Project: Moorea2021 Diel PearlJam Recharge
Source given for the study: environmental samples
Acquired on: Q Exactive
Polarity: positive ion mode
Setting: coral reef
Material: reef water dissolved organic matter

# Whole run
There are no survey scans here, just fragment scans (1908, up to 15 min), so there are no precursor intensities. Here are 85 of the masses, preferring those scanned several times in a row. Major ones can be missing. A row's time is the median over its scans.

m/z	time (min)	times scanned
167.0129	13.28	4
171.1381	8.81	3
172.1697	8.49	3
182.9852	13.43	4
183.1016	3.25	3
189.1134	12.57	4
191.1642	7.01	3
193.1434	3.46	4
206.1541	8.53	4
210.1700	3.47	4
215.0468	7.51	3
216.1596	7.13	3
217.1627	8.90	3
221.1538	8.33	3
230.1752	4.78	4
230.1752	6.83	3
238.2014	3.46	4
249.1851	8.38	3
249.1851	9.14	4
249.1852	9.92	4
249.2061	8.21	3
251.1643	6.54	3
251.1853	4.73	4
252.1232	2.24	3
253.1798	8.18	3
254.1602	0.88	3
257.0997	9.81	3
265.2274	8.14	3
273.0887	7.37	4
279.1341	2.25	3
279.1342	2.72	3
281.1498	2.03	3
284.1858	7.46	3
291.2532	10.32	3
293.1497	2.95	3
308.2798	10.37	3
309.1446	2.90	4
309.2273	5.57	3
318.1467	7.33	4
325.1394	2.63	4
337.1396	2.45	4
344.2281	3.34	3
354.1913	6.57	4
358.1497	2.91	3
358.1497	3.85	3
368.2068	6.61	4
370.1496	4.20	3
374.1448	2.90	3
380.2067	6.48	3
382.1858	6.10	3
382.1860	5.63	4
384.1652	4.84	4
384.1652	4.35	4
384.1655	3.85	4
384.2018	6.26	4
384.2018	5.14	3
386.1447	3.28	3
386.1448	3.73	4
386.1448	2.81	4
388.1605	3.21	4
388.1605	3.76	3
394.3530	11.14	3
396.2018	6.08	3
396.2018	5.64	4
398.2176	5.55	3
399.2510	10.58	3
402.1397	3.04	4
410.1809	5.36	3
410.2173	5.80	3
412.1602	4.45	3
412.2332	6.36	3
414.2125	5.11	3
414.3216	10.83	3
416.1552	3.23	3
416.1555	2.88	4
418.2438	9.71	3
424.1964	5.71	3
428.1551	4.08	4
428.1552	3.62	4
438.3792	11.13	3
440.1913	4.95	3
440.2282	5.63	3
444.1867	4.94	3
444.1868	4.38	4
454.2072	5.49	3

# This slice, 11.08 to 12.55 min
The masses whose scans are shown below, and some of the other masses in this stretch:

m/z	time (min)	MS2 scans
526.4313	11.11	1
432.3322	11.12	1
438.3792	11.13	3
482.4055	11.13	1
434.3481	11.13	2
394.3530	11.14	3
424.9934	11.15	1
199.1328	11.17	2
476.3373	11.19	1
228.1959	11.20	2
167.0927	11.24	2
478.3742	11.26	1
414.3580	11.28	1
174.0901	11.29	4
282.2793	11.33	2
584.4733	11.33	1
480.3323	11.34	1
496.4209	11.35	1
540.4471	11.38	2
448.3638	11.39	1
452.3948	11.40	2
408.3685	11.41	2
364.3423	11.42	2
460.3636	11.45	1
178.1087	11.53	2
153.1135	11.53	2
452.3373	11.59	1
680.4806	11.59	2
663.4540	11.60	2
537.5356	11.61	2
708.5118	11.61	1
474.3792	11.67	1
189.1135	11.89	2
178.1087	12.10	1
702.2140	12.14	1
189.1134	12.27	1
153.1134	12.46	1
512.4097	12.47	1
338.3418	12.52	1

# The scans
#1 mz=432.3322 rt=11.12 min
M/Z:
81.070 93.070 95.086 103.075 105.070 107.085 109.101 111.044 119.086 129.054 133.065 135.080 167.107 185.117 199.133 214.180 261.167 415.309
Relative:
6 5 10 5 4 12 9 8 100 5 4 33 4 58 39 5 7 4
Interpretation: Ion formula C23H46NO6+; adduct and structure open. A better scan would help confirm this. Estimated probability 0.92.
Peak assignments:
  81.070 = C6H9+
  93.070 = C7H9+
  95.086 = C7H11+
  103.075 = C5H11O2+
  105.070 = C8H9+
  107.085 = C8H11+
  109.101 = C8H13+
  111.044 = C6H7O2+
  119.086 = C9H11+
  129.054 = C6H9O3+
  133.065 = C9H9O+
  135.080 = C9H11O+
  167.107 = C10H15O2+
  185.117 = C10H17O3+
  199.133 = C11H19O3+
  214.180 = C12H24NO2+

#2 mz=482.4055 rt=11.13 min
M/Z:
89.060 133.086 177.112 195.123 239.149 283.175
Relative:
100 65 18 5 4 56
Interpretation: Likely formula C25H52O7 ([M+NH4]+, ion C25H56NO7+). Estimated probability 0.89. Class: Organooxygen compounds.
Peak assignments:
  195.123 = C8H19O5+
  283.175 = C12H27O7+
Structure candidates for C25H52O7 [M+NH4]+, most likely first:
  CCCCCCCCCCCCCOCCOCCOCCOCCOCCOCCO 0.27
  CCCCCCCCCCCC(C)OCCOCCOCCOCCOCCOCCO (in silico) 0.08
  not listed 0.65

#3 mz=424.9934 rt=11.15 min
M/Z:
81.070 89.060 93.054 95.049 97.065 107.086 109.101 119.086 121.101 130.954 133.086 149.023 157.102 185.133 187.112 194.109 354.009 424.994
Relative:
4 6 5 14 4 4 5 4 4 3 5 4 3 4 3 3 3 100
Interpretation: Small ions: 149.023 C8H5O3+, 133.086 C6H13O3+, 121.101 C9H13+, 119.086 C9H11+, 109.101 C8H13+, 107.086 C8H11+, 97.065 C6H9O+, 95.049 C6H7O+, 93.054 C3H9O3+, 89.060 C4H9O2+, 81.070 C6H9+. Commonly read as 149.023 (phthalate), 133.086 (polyethylene glycol unit), 89.060 (polyethylene glycol unit), though other structures fit. No confident formula. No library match.

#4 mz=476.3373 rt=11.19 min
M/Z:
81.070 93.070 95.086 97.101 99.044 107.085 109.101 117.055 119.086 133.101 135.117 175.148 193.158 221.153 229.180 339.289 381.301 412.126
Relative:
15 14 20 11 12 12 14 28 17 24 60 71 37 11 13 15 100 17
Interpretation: Best ion formula, uncertain: C28H46NO5+. Estimated probability 0.69.
Peak assignments:
  81.070 = C6H9+
  93.070 = C7H9+
  95.086 = C7H11+
  97.101 = C7H13+
  99.044 = C5H7O2+
  107.085 = C8H11+
  109.101 = C8H13+
  117.055 = C5H9O3+
  119.086 = C9H11+
  133.101 = C10H13+
  135.117 = C10H15+
  175.148 = C13H19+
  193.158 = C13H21O+
  221.153 = C14H21O2+
  229.180 = C13H25O3+
  339.289 = C21H39O3+
  381.301 = C23H41O4+

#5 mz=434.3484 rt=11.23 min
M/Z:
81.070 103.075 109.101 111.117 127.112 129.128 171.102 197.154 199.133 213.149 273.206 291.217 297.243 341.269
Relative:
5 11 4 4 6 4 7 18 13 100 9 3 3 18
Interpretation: Best ion formula, uncertain: C23H48NO6+. A better scan would help confirm this. Estimated probability 0.78.
Peak assignments:
  81.070 = C6H9+
  103.075 = C5H11O2+
  127.112 = C8H15O+
  129.128 = C8H17O+
  171.102 = C9H15O3+
  197.154 = C12H21O2+
  199.133 = C11H19O3+
  213.149 = C12H21O3+
  273.206 = C15H29O4+
  341.269 = C20H37O4+

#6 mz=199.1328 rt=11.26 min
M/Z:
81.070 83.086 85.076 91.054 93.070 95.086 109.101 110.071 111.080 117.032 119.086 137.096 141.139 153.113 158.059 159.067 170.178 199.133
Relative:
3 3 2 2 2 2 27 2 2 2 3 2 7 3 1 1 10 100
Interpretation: Best ion formula, uncertain: C11H19O3+. Estimated probability 0.59.
Peak assignments:
  81.070 = C6H9+
  83.086 = C6H11+
  91.054 = C7H7+
  93.070 = C7H9+
  95.086 = C7H11+
  109.101 = C8H13+
  111.080 = C7H11O+
  119.086 = C9H11+
  137.096 = C9H13O+
  199.133 = C11H19O3+ (precursor)

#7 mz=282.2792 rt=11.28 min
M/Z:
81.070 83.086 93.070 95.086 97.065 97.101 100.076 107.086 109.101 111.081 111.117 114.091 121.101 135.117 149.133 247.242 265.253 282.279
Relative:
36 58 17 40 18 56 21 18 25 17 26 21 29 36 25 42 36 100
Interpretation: A weak lead: FA 18:1 amide, C18H35NO, [M+H]+. Estimated probability 0.64.
Peak assignments:
  81.070 = C6H9+
  83.086 = C6H11+
  93.070 = C7H9+
  95.086 = C7H11+
  97.065 = C6H9O+
  97.101 = C7H13+
  100.076 = C5H10NO+
  107.086 = C8H11+
  109.101 = C8H13+
  111.081 = C7H11O+
  111.117 = C8H15+
  114.091 = C6H12NO+
  121.101 = C9H13+
  135.117 = C10H15+
  149.133 = C11H17+
  247.242 = C18H31+
  265.253 = C18H33O+
  282.279 = C18H36NO+ (precursor)

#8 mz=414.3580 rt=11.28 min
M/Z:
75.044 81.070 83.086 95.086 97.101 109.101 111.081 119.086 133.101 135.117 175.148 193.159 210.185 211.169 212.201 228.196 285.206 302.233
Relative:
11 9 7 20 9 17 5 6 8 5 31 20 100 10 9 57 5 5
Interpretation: Best ion formula, uncertain: C24H48NO4+. Estimated probability 0.85.
Peak assignments:
  75.044 = C3H7O2+
  81.070 = C6H9+
  83.086 = C6H11+
  95.086 = C7H11+
  97.101 = C7H13+
  109.101 = C8H13+
  111.081 = C7H11O+
  119.086 = C9H11+
  133.101 = C10H13+
  135.117 = C10H15+
  175.148 = C13H19+
  193.159 = C13H21O+
  210.185 = C13H24NO+
  211.169 = C13H23O2+
  212.201 = C13H26NO+
  228.196 = C13H26NO2+
  285.206 = C16H29O4+
  302.233 = C16H32NO4+

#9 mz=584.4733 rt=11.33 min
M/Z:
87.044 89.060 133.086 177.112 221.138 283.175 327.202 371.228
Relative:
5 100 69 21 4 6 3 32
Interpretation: Tentatively CCCCCCCCCCCCCCOCCOCCOCCOCCOCCOCCOCCOCCO or a related isomer (C30H62O9, [M+NH4]+). Estimated probability 0.60.
Peak assignments:
  87.044 = C4H7O2+
  89.060 = C4H9O2+
  133.086 = C6H13O3+
  177.112 = C8H17O4+
  283.175 = C12H27O7+
  371.228 = C16H35O9+

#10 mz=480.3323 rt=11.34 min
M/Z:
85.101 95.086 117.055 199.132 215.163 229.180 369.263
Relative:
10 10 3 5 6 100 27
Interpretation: Best ion formula, uncertain: C27H46NO6+. Estimated probability 0.69.
Peak assignments:
  85.101 = C6H13+
  95.086 = C7H11+
  199.132 = C11H19O3+
  215.163 = C12H23O3+
  229.180 = C13H25O3+
  369.263 = C21H37O5+

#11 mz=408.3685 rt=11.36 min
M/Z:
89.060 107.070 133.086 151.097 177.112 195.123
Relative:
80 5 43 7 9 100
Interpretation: Tentatively 2-[2-[2-(2-tetradecoxyethoxy)ethoxy]ethoxy]ethanol, CCCCCCCCCCCCCCOCCOCCOCCOCCO or a related isomer (C22H46O5, [M+NH4]+). Estimated probability 0.64.
Peak assignments:
  107.070 = C4H11O3+
  151.097 = C6H15O4+
  195.123 = C8H19O5+

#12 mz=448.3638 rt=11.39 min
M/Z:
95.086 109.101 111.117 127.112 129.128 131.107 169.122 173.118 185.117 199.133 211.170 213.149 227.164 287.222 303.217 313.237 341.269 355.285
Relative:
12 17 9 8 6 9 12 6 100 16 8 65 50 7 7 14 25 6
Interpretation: Likely formula C24H46O6 ([M+NH4]+, ion C24H50NO6+). A better scan would help confirm this. Estimated probability 0.75.
Peak assignments:
  95.086 = C7H11+
  109.101 = C8H13+
  111.117 = C8H15+
  127.112 = C8H15O+
  129.128 = C8H17O+
  131.107 = C7H15O2+
  169.122 = C10H17O2+
  173.118 = C9H17O3+
  185.117 = C10H17O3+
  199.133 = C11H19O3+
  211.170 = C13H23O2+
  213.149 = C12H21O3+
  227.164 = C13H23O3+
  287.222 = C16H31O4+
  303.217 = C16H31O5+
  355.285 = C21H39O4+

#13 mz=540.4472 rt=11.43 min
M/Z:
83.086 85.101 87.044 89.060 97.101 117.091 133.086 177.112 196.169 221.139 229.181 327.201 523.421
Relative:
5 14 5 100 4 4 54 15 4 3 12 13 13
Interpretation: Tentatively CCCCCCCCCCCCCCOCCOCCOCCOCCOCCOCCOCCO or a related isomer (C28H58O8, [M+NH4]+). Estimated probability 0.58. Class: Organooxygen compounds.
Peak assignments:
  83.086 = C6H11+
  85.101 = C6H13+
  87.044 = C4H7O2+
  97.101 = C7H13+
  117.091 = C6H13O2+
  196.169 = C12H22NO+
  229.181 = C13H25O3+
  327.201 = C14H31O8+
  523.421 = C28H59O8+

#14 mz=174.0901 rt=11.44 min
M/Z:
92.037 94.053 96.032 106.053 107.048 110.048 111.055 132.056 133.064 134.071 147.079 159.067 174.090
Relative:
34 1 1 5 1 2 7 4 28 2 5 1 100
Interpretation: Precursor loses HCN to 147.079. Small ions: 134.071 C7H8N3+, 132.056 C7H6N3+. No confident formula. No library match.

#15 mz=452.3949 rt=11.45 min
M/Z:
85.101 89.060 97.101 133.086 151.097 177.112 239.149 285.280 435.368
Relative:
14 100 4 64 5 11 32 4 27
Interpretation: Likely CCCCCCCCCCCCCCOCCOCCOCCOCCOCCO or a close isomer (C24H50O6, [M+NH4]+). Estimated probability 0.73. Class: Organooxygen compounds.
Peak assignments:
  85.101 = C6H13+
  151.097 = C6H15O4+
  239.149 = C10H23O6+
  435.368 = C24H51O6+

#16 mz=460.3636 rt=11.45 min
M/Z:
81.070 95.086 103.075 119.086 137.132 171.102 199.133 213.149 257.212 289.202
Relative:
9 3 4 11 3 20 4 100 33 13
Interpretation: Best ion formula, uncertain: C25H50NO6+. Estimated probability 0.79.
Peak assignments:
  81.070 = C6H9+
  119.086 = C9H11+
  171.102 = C9H15O3+
  199.133 = C11H19O3+
  213.149 = C12H21O3+
  257.212 = C15H29O3+
  289.202 = C15H29O5+

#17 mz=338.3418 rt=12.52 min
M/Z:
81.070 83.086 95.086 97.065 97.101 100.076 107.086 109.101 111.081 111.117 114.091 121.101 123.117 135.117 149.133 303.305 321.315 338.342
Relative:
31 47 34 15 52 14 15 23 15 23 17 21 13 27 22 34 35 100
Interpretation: Likely formula C22H43NO ([M+H]+, ion C22H44NO+). Estimated probability 0.97.
Peak assignments:
  81.070 = C6H9+
  83.086 = C6H11+
  95.086 = C7H11+
  97.065 = C6H9O+
  97.101 = C7H13+
  100.076 = C5H10NO+
  107.086 = C8H11+
  109.101 = C8H13+
  111.081 = C7H11O+
  111.117 = C8H15+
  114.091 = C6H12NO+
  121.101 = C9H13+
  123.117 = C9H15+
  135.117 = C10H15+
  149.133 = C11H17+
  303.305 = C22H39+
  321.315 = C22H41O+
  338.342 = C22H44NO+ (precursor)

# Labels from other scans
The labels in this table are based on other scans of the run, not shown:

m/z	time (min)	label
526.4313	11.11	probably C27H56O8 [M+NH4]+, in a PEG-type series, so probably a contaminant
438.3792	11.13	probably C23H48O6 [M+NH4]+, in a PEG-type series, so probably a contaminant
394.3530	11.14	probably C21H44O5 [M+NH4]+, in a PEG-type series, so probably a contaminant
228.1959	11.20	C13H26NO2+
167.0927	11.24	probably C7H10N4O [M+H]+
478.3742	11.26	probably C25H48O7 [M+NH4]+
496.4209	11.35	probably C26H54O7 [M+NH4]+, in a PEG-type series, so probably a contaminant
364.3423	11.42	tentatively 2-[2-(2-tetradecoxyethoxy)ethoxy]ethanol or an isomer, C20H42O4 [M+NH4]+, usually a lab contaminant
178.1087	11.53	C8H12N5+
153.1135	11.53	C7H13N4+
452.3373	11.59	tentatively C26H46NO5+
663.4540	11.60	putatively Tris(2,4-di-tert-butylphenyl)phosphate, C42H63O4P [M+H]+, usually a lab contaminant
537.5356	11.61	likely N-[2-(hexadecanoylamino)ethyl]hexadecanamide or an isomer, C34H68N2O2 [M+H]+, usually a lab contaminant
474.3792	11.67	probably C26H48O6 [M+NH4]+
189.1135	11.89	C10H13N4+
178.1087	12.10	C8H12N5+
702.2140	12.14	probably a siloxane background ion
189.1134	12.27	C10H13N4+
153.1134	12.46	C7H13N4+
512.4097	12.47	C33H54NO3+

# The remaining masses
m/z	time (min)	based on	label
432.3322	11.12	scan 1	probably C23H46NO6+
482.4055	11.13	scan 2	probably C25H52O7 [M+NH4]+, in a PEG-type series, so probably a contaminant
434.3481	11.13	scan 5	tentatively C23H48NO6+
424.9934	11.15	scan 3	unassigned
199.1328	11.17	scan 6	tentatively C11H19O3+
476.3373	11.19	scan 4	tentatively C28H46NO5+
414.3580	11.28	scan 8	tentatively C24H48NO4+
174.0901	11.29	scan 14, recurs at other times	unassigned (perhaps background, or a peak's tail)
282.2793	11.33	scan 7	tentatively FA 18:1 amide, C18H35NO [M+H]+, usually a lab contaminant
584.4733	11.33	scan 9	tentatively CCCCCCCCCCCCCCOCCOCCOCCOCCOCCOCCOCCOCCO or an isomer, C30H62O9 [M+NH4]+, usually a lab contaminant
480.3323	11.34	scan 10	tentatively C27H46NO6+
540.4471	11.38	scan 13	tentatively CCCCCCCCCCCCCCOCCOCCOCCOCCOCCOCCOCCO or an isomer, C28H58O8 [M+NH4]+, usually a lab contaminant
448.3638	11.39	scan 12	probably C24H46O6 [M+NH4]+
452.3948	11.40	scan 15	likely CCCCCCCCCCCCCCOCCOCCOCCOCCOCCO or an isomer, C24H50O6 [M+NH4]+, usually a lab contaminant
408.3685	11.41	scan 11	tentatively 2-[2-[2-(2-tetradecoxyethoxy)ethoxy]ethoxy]ethanol or an isomer, C22H46O5 [M+NH4]+, usually a lab contaminant
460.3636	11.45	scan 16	tentatively C25H50NO6+
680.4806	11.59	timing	probably [M+NH4]+ of the molecule that gives 663.4540 (putatively Tris(2,4-di-tert-butylphenyl)phosphate), usually a lab contaminant
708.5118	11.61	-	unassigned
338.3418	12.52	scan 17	probably C22H43NO [M+H]+

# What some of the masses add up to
- At 11.60 min, 2 masses probably come from one molecule, putatively Tris(2,4-di-tert-butylphenyl)phosphate (C42H63O4P), usually a lab contaminant: 663.4540 [M+H]+ and 680.4806 [M+NH4]+.